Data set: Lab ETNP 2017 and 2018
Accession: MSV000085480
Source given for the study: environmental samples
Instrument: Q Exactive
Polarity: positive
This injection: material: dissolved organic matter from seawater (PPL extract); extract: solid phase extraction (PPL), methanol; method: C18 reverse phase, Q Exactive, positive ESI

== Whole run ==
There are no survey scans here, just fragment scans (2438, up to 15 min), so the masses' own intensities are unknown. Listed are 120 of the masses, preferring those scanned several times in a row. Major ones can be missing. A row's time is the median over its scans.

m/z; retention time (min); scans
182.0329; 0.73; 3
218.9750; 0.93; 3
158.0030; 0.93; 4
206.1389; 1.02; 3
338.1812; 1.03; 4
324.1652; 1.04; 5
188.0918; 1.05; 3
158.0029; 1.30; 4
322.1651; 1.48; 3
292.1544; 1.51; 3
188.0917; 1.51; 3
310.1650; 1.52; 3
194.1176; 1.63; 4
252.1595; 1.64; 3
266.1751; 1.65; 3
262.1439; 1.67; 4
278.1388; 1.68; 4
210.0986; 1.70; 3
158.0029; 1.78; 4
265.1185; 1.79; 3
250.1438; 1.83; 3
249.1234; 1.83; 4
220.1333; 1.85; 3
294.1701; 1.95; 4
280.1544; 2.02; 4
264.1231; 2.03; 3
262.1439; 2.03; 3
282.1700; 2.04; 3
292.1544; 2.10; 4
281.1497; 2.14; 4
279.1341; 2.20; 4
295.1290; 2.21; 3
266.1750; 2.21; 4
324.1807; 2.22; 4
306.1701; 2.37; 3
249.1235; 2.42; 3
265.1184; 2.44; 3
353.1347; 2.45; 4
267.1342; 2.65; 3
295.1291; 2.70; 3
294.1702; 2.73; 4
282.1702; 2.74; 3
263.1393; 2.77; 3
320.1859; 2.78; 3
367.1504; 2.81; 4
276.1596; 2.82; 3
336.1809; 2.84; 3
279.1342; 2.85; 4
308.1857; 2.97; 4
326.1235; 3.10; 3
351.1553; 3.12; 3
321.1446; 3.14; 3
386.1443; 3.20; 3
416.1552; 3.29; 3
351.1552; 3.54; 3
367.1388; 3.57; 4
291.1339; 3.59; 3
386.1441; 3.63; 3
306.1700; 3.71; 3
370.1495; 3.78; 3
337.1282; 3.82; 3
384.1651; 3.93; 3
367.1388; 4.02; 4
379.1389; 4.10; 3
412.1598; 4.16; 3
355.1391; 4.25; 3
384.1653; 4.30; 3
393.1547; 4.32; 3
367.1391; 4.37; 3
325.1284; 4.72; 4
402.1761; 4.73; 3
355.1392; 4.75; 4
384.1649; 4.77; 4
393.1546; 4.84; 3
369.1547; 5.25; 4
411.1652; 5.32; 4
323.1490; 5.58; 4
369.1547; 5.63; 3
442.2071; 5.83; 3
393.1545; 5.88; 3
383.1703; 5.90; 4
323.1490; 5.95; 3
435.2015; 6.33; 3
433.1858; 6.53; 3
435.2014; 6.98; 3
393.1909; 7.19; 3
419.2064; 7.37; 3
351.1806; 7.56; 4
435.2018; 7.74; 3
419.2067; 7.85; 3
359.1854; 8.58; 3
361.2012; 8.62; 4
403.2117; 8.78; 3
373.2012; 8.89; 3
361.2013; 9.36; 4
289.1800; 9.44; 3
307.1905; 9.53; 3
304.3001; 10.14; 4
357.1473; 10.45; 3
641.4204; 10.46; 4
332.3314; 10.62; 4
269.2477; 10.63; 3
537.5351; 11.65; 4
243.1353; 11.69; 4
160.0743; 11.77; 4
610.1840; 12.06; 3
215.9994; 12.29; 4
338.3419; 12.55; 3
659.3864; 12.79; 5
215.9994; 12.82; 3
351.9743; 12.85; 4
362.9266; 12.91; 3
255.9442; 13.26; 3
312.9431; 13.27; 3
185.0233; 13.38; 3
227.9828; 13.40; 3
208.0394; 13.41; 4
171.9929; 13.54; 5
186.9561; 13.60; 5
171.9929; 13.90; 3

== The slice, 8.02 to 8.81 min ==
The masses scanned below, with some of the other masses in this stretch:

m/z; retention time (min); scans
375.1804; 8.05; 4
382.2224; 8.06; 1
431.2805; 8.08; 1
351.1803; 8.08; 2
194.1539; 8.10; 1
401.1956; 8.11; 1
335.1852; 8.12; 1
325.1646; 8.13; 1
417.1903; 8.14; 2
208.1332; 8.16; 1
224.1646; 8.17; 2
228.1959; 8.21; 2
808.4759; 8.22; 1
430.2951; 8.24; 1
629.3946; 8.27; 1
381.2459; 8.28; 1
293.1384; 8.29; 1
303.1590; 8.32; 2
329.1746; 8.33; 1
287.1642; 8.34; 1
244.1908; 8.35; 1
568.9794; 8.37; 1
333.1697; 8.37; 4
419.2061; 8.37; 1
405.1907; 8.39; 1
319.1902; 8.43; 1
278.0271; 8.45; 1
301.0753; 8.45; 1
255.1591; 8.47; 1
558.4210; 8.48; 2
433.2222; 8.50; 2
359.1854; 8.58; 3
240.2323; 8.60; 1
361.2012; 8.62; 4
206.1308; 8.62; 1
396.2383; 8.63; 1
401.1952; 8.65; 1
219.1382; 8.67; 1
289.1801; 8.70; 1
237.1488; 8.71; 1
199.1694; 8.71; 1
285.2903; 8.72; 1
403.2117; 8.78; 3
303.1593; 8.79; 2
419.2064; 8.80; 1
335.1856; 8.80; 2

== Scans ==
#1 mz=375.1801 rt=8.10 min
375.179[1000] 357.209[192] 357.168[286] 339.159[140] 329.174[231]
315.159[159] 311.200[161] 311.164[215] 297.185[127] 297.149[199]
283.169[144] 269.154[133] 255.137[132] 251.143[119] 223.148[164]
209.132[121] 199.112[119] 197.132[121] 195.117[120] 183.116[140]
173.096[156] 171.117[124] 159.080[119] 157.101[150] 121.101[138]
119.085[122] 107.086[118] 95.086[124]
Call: The ion is C21H27O6+. Estimated probability 1.00.
Annotated peaks: m/z 95.086 C7H11+; m/z 107.086 C8H11+; m/z 119.085 C9H11+; m/z 121.101 C9H13+; m/z 157.101 C12H13+; m/z 159.080 C11H11O+; m/z 171.117 C13H15+; m/z 173.096 C12H13O+; m/z 183.116 C14H15+; m/z 195.117 C15H15+; m/z 197.132 C15H17+; m/z 199.112 C14H15O+; m/z 209.132 C16H17+; m/z 223.148 C17H19+; m/z 251.143 C18H19O+; m/z 255.137 C17H19O2+; m/z 269.154 C18H21O2+; m/z 283.169 C19H23O2+ (loss of C2H4O4); m/z 297.149 C19H21O3+ (loss of C2H6O3); m/z 297.185 C20H25O2+ (loss of CH2O4); m/z 311.164 C20H23O3+ (loss of CH2O2 + H2O); m/z 315.159 C19H23O4+ (loss of C2H4O2); m/z 329.174 C20H25O4+ (loss of CH2O2); m/z 339.159 C21H23O4+ (loss of 2 H2O); m/z 375.179 C21H27O6+ precursor

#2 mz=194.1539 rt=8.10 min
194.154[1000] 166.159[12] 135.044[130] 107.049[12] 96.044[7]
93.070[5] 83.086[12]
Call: Tentative composition C12H20NO+.

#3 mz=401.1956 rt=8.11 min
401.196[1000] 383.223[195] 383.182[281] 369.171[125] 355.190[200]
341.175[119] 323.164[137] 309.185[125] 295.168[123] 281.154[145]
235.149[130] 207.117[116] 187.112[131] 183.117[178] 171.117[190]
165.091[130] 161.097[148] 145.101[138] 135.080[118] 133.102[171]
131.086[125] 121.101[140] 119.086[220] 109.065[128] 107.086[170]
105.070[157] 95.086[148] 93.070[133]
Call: Tentative composition C23H29O6+. Estimated probability 0.83.
Annotated peaks: m/z 93.070 C7H9+; m/z 95.086 C7H11+; m/z 105.070 C8H9+; m/z 107.086 C8H11+; m/z 109.065 C7H9O+; m/z 119.086 C9H11+; m/z 121.101 C9H13+; m/z 131.086 C10H11+; m/z 133.102 C10H13+; m/z 135.080 C9H11O+; m/z 145.101 C11H13+; m/z 161.097 C11H13O+; m/z 165.091 C10H13O2+; m/z 171.117 C13H15+; m/z 183.117 C14H15+; m/z 187.112 C13H15O+; m/z 207.117 C16H15+; m/z 235.149 C18H19+; m/z 281.154 C19H21O2+; m/z 309.185 C21H25O2+ (loss of C2H4O4); m/z 323.164 C21H23O3+ (loss of C2H6O3); m/z 341.175 C21H25O4+ (loss of C2H4O2); m/z 355.190 C22H27O4+ (loss of CH2O2); m/z 369.171 C22H25O5+ (loss of CH4O); m/z 401.196 C23H29O6+ precursor

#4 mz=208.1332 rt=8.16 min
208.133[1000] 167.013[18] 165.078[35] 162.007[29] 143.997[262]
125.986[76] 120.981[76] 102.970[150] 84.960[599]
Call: Tentative composition C12H18NO2+. This spectrum alone may not be enough to confirm it. Much of the strong signal is not assigned to this ion.

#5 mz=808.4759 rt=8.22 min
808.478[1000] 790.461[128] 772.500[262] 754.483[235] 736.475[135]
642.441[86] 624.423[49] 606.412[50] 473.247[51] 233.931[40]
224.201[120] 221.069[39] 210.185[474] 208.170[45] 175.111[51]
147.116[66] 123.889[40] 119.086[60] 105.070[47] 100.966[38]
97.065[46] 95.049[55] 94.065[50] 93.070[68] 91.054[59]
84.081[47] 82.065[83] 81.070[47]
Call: Losses from the precursor: HCl to 772.500. Low-mass fragments fit 119.086 C9H11+, 105.070 C8H9+, 97.065 C6H9O+, 95.049 C6H7O+, 94.065 C6H8N+, 93.070 C7H9+, 91.054 C7H7+, 84.081 C5H10N+, 82.065 C5H8N+, 81.070 C6H9+. Formula: undetermined. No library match.

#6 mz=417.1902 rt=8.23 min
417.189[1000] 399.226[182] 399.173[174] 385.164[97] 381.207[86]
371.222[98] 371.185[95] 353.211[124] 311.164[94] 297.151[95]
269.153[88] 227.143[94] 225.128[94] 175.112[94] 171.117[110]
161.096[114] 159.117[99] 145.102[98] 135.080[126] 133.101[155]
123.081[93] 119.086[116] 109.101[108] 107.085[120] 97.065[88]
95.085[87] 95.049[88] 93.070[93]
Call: Tentative composition C23H29O7+. Estimated probability 0.58.
Annotated peaks: m/z 93.070 C7H9+; m/z 95.049 C6H7O+; m/z 95.085 C7H11+; m/z 97.065 C6H9O+; m/z 107.085 C8H11+; m/z 109.101 C8H13+; m/z 119.086 C9H11+; m/z 123.081 C8H11O+; m/z 133.101 C10H13+; m/z 135.080 C9H11O+; m/z 145.102 C11H13+; m/z 159.117 C12H15+; m/z 161.096 C11H13O+; m/z 171.117 C13H15+; m/z 175.112 C12H15O+; m/z 225.128 C16H17O+; m/z 227.143 C16H19O+; m/z 269.153 C18H21O2+; m/z 311.164 C20H23O3+; m/z 371.185 C22H27O5+ (loss of CH2O2); m/z 385.164 C22H25O6+ (loss of CH4O); m/z 417.189 C23H29O7+ precursor

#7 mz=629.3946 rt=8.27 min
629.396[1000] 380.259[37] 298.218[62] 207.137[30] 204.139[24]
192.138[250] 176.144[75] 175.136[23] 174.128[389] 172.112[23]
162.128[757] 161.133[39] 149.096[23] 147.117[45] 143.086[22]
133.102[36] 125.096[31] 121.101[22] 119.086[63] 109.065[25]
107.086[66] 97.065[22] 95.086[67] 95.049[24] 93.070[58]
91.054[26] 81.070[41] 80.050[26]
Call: Low-mass fragments fit 174.128 C12H16N+, 162.128 C11H16N+, 161.133 C12H17+, 147.117 C11H15+, 119.086 C9H11+, 107.086 C8H11+, 95.086 C7H11+, 93.070 C7H9+, 81.070 C6H9+. Candidate ion formulas, none certain: C39H53N2O5+ 0.36. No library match.

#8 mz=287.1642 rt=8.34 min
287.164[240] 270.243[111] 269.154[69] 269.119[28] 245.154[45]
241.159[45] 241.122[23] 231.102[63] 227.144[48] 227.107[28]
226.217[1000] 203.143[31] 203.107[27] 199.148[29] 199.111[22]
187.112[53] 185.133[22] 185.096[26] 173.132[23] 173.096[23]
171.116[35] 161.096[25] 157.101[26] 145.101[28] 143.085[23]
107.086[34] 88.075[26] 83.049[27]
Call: The ion is C18H23O3+. Much of the strong signal is not assigned to this ion.

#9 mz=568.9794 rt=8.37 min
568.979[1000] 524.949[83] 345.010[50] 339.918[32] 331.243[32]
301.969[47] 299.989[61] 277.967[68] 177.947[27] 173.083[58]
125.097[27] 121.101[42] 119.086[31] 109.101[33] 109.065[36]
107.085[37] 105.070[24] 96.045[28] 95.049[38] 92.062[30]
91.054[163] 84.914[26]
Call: Low-mass fragments fit 121.101 C9H13+, 119.086 C9H11+, 109.101 C8H13+, 109.065 C7H9O+, 107.085 C8H11+, 105.070 C8H9+, 96.045 C5H6NO+, 95.049 C6H7O+, 91.054 C7H7+. Formula: undetermined. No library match.

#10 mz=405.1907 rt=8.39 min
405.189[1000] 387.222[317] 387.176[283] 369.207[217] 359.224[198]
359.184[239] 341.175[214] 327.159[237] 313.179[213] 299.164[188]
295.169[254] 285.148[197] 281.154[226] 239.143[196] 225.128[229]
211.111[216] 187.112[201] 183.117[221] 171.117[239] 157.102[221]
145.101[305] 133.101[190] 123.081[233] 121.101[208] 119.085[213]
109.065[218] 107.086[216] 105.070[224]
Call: C22H29O7+; most likely C22H28O7 as [M+H]+. No structure assigned. Estimated probability 0.83.
Annotated peaks: m/z 105.070 C8H9+; m/z 107.086 C8H11+; m/z 109.065 C7H9O+; m/z 119.085 C9H11+; m/z 121.101 C9H13+; m/z 123.081 C8H11O+; m/z 133.101 C10H13+; m/z 145.101 C11H13+; m/z 157.102 C12H13+; m/z 171.117 C13H15+; m/z 183.117 C14H15+; m/z 187.112 C13H15O+; m/z 211.111 C15H15O+; m/z 225.128 C16H17O+; m/z 239.143 C17H19O+; m/z 281.154 C19H21O2+; m/z 285.148 C18H21O3+; m/z 295.169 C20H23O2+; m/z 299.164 C19H23O3+; m/z 313.179 C20H25O3+ (loss of C2H4O4); m/z 327.159 C20H23O4+ (loss of C2H6O3); m/z 341.175 C21H25O4+ (loss of CH2O2 + H2O); m/z 405.189 C22H29O7+ precursor

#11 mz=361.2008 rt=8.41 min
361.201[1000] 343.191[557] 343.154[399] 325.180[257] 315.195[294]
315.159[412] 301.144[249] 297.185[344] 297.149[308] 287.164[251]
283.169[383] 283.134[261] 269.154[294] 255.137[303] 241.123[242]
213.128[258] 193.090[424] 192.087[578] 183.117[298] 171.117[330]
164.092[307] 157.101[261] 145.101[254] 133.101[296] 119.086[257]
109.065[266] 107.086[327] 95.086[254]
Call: Tentative composition C21H29O5+. Estimated probability 0.84.
Annotated peaks: m/z 95.086 C7H11+; m/z 107.086 C8H11+; m/z 109.065 C7H9O+; m/z 119.086 C9H11+; m/z 133.101 C10H13+; m/z 145.101 C11H13+; m/z 157.101 C12H13+; m/z 171.117 C13H15+; m/z 183.117 C14H15+; m/z 213.128 C15H17O+; m/z 241.123 C16H17O2+; m/z 255.137 C17H19O2+; m/z 269.154 C18H21O2+ (loss of C3H8O3); m/z 283.134 C18H19O3+; m/z 283.169 C19H23O2+ (loss of C2H6O3); m/z 287.164 C18H23O3+ (loss of C3H6O2); m/z 297.149 C19H21O3+; m/z 297.185 C20H25O2+ (loss of CH2O2 + H2O); m/z 301.144 C18H21O4+ (loss of C3H8O); m/z 315.159 C19H23O4+ (loss of C2H6O); m/z 315.195 C20H27O3+ (loss of CH2O2); m/z 325.180 C21H25O3+ (loss of 2 H2O); m/z 343.191 C21H27O4+ (loss of H2O); m/z 361.201 C21H29O5+ precursor

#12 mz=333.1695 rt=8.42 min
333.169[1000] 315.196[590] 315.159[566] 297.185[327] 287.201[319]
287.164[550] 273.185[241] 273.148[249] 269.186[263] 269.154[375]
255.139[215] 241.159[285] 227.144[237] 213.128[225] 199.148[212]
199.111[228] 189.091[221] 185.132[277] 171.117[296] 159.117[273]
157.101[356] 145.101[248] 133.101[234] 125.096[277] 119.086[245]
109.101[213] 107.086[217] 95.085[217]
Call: The ion is C19H25O5+. Estimated probability 1.00.
Annotated peaks: m/z 95.085 C7H11+; m/z 107.086 C8H11+; m/z 109.101 C8H13+; m/z 119.086 C9H11+; m/z 125.096 C8H13O+; m/z 133.101 C10H13+; m/z 145.101 C11H13+; m/z 157.101 C12H13+; m/z 159.117 C12H15+; m/z 171.117 C13H15+; m/z 185.132 C14H17+; m/z 189.091 C12H13O2+; m/z 199.111 C14H15O+; m/z 199.148 C15H19+; m/z 213.128 C15H17O+; m/z 227.144 C16H19O+; m/z 241.159 C17H21O+ (loss of C2H4O4); m/z 255.139 C17H19O2+ (loss of C2H6O3); m/z 269.154 C18H21O2+ (loss of CH2O2 + H2O); m/z 273.148 C17H21O3+ (loss of C2H4O2); m/z 287.164 C18H23O3+ (loss of CH2O2); m/z 315.159 C19H23O4+ (loss of H2O); m/z 333.169 C19H25O5+ precursor

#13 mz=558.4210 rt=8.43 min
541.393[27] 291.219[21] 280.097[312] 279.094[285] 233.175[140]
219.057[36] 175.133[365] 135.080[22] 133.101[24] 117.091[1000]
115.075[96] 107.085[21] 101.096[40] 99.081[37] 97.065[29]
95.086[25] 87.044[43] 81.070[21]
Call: Tentatively PPG (9), CC(O)COC(C)COC(C)COC(C)COC(C)COC(C)COC(C)COC(C)COC(C)CO or a related isomer (C27H56O10, [M+NH4]+). Estimated probability 0.70. Class: Organooxygen compounds.
Possible structures for C27H56O10 [M+NH4]+ (probability): PPG (9), CC(O)COC(C)COC(C)COC(C)COC(C)COC(C)COC(C)COC(C)COC(C)CO: 39%; something else: 61%
Annotated peaks: m/z 87.044 C4H7O2+; m/z 101.096 C6H13O+; m/z 115.075 C6H11O2+; m/z 117.091 C6H13O2+; m/z 175.133 C9H19O3+; m/z 233.175 C12H25O4+

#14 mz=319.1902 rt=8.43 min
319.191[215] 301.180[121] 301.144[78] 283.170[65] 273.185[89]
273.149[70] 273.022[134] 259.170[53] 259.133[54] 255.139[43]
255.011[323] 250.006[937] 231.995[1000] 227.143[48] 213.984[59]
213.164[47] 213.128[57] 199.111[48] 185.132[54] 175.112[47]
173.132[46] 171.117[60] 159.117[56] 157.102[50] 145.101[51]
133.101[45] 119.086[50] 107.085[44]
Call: The ion is C19H27O4+. Much of the strong signal is not assigned to this ion.

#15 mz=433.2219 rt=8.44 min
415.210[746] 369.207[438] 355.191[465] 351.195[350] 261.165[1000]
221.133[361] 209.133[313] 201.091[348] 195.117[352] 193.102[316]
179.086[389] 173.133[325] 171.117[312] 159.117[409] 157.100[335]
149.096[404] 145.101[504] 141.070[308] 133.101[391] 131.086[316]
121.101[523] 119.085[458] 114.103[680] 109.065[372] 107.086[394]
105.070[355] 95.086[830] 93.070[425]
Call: Tentative composition C24H33O7+. Estimated probability 0.66.
Annotated peaks: m/z 93.070 C7H9+; m/z 95.086 C7H11+; m/z 105.070 C8H9+; m/z 107.086 C8H11+; m/z 109.065 C7H9O+; m/z 119.085 C9H11+; m/z 121.101 C9H13+; m/z 131.086 C10H11+; m/z 133.101 C10H13+; m/z 141.070 C11H9+; m/z 145.101 C11H13+; m/z 149.096 C10H13O+; m/z 159.117 C12H15+; m/z 171.117 C13H15+; m/z 173.133 C13H17+; m/z 179.086 C14H11+; m/z 193.102 C15H13+; m/z 195.117 C15H15+; m/z 201.091 C13H13O2+; m/z 209.133 C16H17+; m/z 221.133 C17H17+; m/z 351.195 C23H27O3+; m/z 355.191 C22H27O4+ (loss of C2H6O3); m/z 369.207 C23H29O4+ (loss of CH2O2 + H2O)

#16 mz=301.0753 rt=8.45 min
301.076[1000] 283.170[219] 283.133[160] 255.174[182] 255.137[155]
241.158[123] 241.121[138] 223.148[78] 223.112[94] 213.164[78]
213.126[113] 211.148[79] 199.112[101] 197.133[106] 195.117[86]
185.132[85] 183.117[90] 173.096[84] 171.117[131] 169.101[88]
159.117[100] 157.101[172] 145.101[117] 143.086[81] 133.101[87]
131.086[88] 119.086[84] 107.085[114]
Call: Probably not a sample metabolite as such: calcium adduct ion, CaC12H20NO3Cl+. Estimated probability 0.50.

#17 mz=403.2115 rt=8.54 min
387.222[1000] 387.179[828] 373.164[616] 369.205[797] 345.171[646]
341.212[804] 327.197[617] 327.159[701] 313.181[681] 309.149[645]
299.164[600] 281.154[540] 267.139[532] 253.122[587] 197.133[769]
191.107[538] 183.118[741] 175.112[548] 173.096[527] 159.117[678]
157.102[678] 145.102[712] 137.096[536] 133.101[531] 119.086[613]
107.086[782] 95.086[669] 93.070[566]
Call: Tentative composition C23H31O6+. Estimated probability 0.81.
Annotated peaks: m/z 93.070 C7H9+; m/z 95.086 C7H11+; m/z 107.086 C8H11+; m/z 119.086 C9H11+; m/z 133.101 C10H13+; m/z 137.096 C9H13O+; m/z 145.102 C11H13+; m/z 157.102 C12H13+; m/z 159.117 C12H15+; m/z 173.096 C12H13O+; m/z 175.112 C12H15O+; m/z 183.118 C14H15+; m/z 191.107 C12H15O2+; m/z 197.133 C15H17+; m/z 253.122 C17H17O2+; m/z 267.139 C18H19O2+; m/z 281.154 C19H21O2+; m/z 299.164 C19H23O3+; m/z 309.149 C20H21O3+; m/z 313.181 C20H25O3+ (loss of C3H6O3); m/z 327.159 C20H23O4+ (loss of C3H8O2); m/z 341.212 C22H29O3+ (loss of CH2O3); m/z 345.171 C20H25O5+ (loss of C3H6O); m/z 373.164 C21H25O6+ (loss of C2H6); m/z 387.179 C22H27O6+ (loss of CH4)

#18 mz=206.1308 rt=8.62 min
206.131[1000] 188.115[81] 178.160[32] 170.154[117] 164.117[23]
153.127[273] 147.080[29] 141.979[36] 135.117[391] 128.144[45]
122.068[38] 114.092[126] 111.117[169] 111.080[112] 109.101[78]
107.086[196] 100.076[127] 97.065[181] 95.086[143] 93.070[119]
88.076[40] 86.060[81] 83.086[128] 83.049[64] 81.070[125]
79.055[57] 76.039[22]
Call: Tentative composition C10H21ClNO+. Estimated probability 0.80.
Annotated peaks: m/z 79.055 C6H7+; m/z 81.070 C6H9+; m/z 83.049 C5H7O+; m/z 83.086 C6H11+; m/z 86.060 C4H8NO+; m/z 88.076 C4H10NO+; m/z 93.070 C7H9+; m/z 95.086 C7H11+; m/z 97.065 C6H9O+; m/z 100.076 C5H10NO+; m/z 107.086 C8H11+; m/z 109.101 C8H13+; m/z 111.080 C7H11O+; m/z 111.117 C8H15+ (loss of C2H6ClNO); m/z 114.092 C6H12NO+ (loss of C4H9Cl); m/z 128.144 C8H18N+ (loss of C2H3ClO); m/z 170.154 C10H20NO+ (loss of HCl); m/z 206.131 C10H21ClNO+ precursor

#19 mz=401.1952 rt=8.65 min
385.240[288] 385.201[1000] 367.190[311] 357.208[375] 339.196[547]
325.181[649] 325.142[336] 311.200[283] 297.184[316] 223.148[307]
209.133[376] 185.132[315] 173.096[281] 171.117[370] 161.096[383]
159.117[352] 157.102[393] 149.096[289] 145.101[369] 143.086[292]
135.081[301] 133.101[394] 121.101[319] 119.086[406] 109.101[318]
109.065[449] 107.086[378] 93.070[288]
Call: Tentative composition C23H29O6+. A better scan would help confirm this. Estimated probability 0.54.
Annotated peaks: m/z 93.070 C7H9+; m/z 107.086 C8H11+; m/z 109.065 C7H9O+; m/z 109.101 C8H13+; m/z 119.086 C9H11+; m/z 121.101 C9H13+; m/z 133.101 C10H13+; m/z 135.081 C9H11O+; m/z 143.086 C11H11+; m/z 145.101 C11H13+; m/z 149.096 C10H13O+; m/z 157.102 C12H13+; m/z 159.117 C12H15+; m/z 161.096 C11H13O+; m/z 171.117 C13H15+; m/z 173.096 C12H13O+; m/z 185.132 C14H17+; m/z 209.133 C16H17+; m/z 223.148 C17H19+; m/z 311.200 C21H27O2+ (loss of C2H2O4); m/z 325.181 C21H25O3+ (loss of C2H4O3); m/z 339.196 C22H27O3+ (loss of CH2O3)

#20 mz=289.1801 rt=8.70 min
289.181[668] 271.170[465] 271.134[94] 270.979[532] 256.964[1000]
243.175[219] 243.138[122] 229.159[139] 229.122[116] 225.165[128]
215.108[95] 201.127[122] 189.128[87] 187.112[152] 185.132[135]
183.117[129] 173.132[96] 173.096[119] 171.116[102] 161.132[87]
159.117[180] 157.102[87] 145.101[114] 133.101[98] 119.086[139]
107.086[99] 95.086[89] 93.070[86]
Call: The ion is C18H25O3+. Estimated probability 1.00.
Annotated peaks: m/z 93.070 C7H9+; m/z 95.086 C7H11+; m/z 107.086 C8H11+; m/z 119.086 C9H11+; m/z 133.101 C10H13+; m/z 145.101 C11H13+; m/z 157.102 C12H13+; m/z 159.117 C12H15+; m/z 161.132 C12H17+; m/z 171.116 C13H15+; m/z 173.096 C12H13O+; m/z 173.132 C13H17+; m/z 183.117 C14H15+; m/z 185.132 C14H17+; m/z 187.112 C13H15O+; m/z 189.128 C13H17O+; m/z 201.127 C14H17O+ (loss of C4H8O2); m/z 215.108 C14H15O2+ (loss of C4H10O); m/z 225.165 C17H21+ (loss of CH2O2 + H2O); m/z 229.122 C15H17O2+ (loss of C3H8O); m/z 229.159 C16H21O+ (loss of C2H4O2); m/z 243.138 C16H19O2+ (loss of C2H6O); m/z 243.175 C17H23O+ (loss of CH2O2); m/z 271.170 C18H23O2+ (loss of H2O); m/z 289.181 C18H25O3+ precursor

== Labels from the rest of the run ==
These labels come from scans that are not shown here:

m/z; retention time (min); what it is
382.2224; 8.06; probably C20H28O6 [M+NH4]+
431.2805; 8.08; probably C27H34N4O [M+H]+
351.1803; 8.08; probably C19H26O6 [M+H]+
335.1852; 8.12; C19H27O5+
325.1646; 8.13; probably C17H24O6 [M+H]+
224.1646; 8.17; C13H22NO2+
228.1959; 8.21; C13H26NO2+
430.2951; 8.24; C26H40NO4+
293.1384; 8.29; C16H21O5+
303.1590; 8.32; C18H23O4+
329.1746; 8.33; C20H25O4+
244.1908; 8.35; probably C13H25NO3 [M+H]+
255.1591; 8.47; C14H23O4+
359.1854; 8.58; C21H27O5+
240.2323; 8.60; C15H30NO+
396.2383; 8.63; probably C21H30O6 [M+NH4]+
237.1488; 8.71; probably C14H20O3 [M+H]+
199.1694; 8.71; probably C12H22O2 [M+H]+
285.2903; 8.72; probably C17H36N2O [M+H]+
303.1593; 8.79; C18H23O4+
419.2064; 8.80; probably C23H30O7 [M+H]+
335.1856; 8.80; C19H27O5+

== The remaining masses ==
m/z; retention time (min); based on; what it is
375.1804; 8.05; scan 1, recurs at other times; C21H27O6+ (perhaps background, or a peak's tail)
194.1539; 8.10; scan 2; tentatively C12H20NO+
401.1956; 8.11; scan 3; tentatively C23H29O6+
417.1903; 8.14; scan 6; tentatively C23H29O7+
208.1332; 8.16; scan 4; tentatively C12H18NO2+ (the spectrum may be mixed)
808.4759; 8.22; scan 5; unassigned
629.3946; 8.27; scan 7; unassigned
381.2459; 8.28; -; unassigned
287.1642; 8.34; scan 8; probably C18H23O3+ (the spectrum may be mixed)
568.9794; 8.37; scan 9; unassigned
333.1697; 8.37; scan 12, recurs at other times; C19H25O5+ (perhaps background, or a peak's tail)
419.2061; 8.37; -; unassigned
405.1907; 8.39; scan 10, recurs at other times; probably C22H28O7 [M+H]+ (perhaps background, or a peak's tail)
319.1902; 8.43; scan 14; probably C19H27O4+ (the spectrum may be mixed)
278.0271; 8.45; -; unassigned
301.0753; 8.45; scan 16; probably a calcium adduct ion
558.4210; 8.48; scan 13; tentatively PPG (9) or an isomer, C27H56O10 [M+NH4]+, usually a lab contaminant
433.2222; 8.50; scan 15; tentatively C24H33O7+
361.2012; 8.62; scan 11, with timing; probably [M+H-H2O]+ of the molecule that gives 396.2383 (C21H30O6)
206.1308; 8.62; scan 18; tentatively C10H21ClNO+
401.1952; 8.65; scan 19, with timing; tentatively C23H29O6+, though it may just be [M+Na]+ of the molecule that gives 396.2383 (C21H30O6)
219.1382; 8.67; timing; probably [M+H-H2O]+ of the molecule that gives 237.1488 (C14H20O3)
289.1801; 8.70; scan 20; C18H25O3+
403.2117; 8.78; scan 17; tentatively C23H31O6+

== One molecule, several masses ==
- At 8.63 min, 2 masses probably come from one molecule, C21H30O6: 396.2383 [M+NH4]+ and 361.2012 [M+H-H2O]+.
- At 8.71 min, 2 masses probably come from one molecule, C14H20O3: 237.1488 [M+H]+ and 219.1382 [M+H-H2O]+.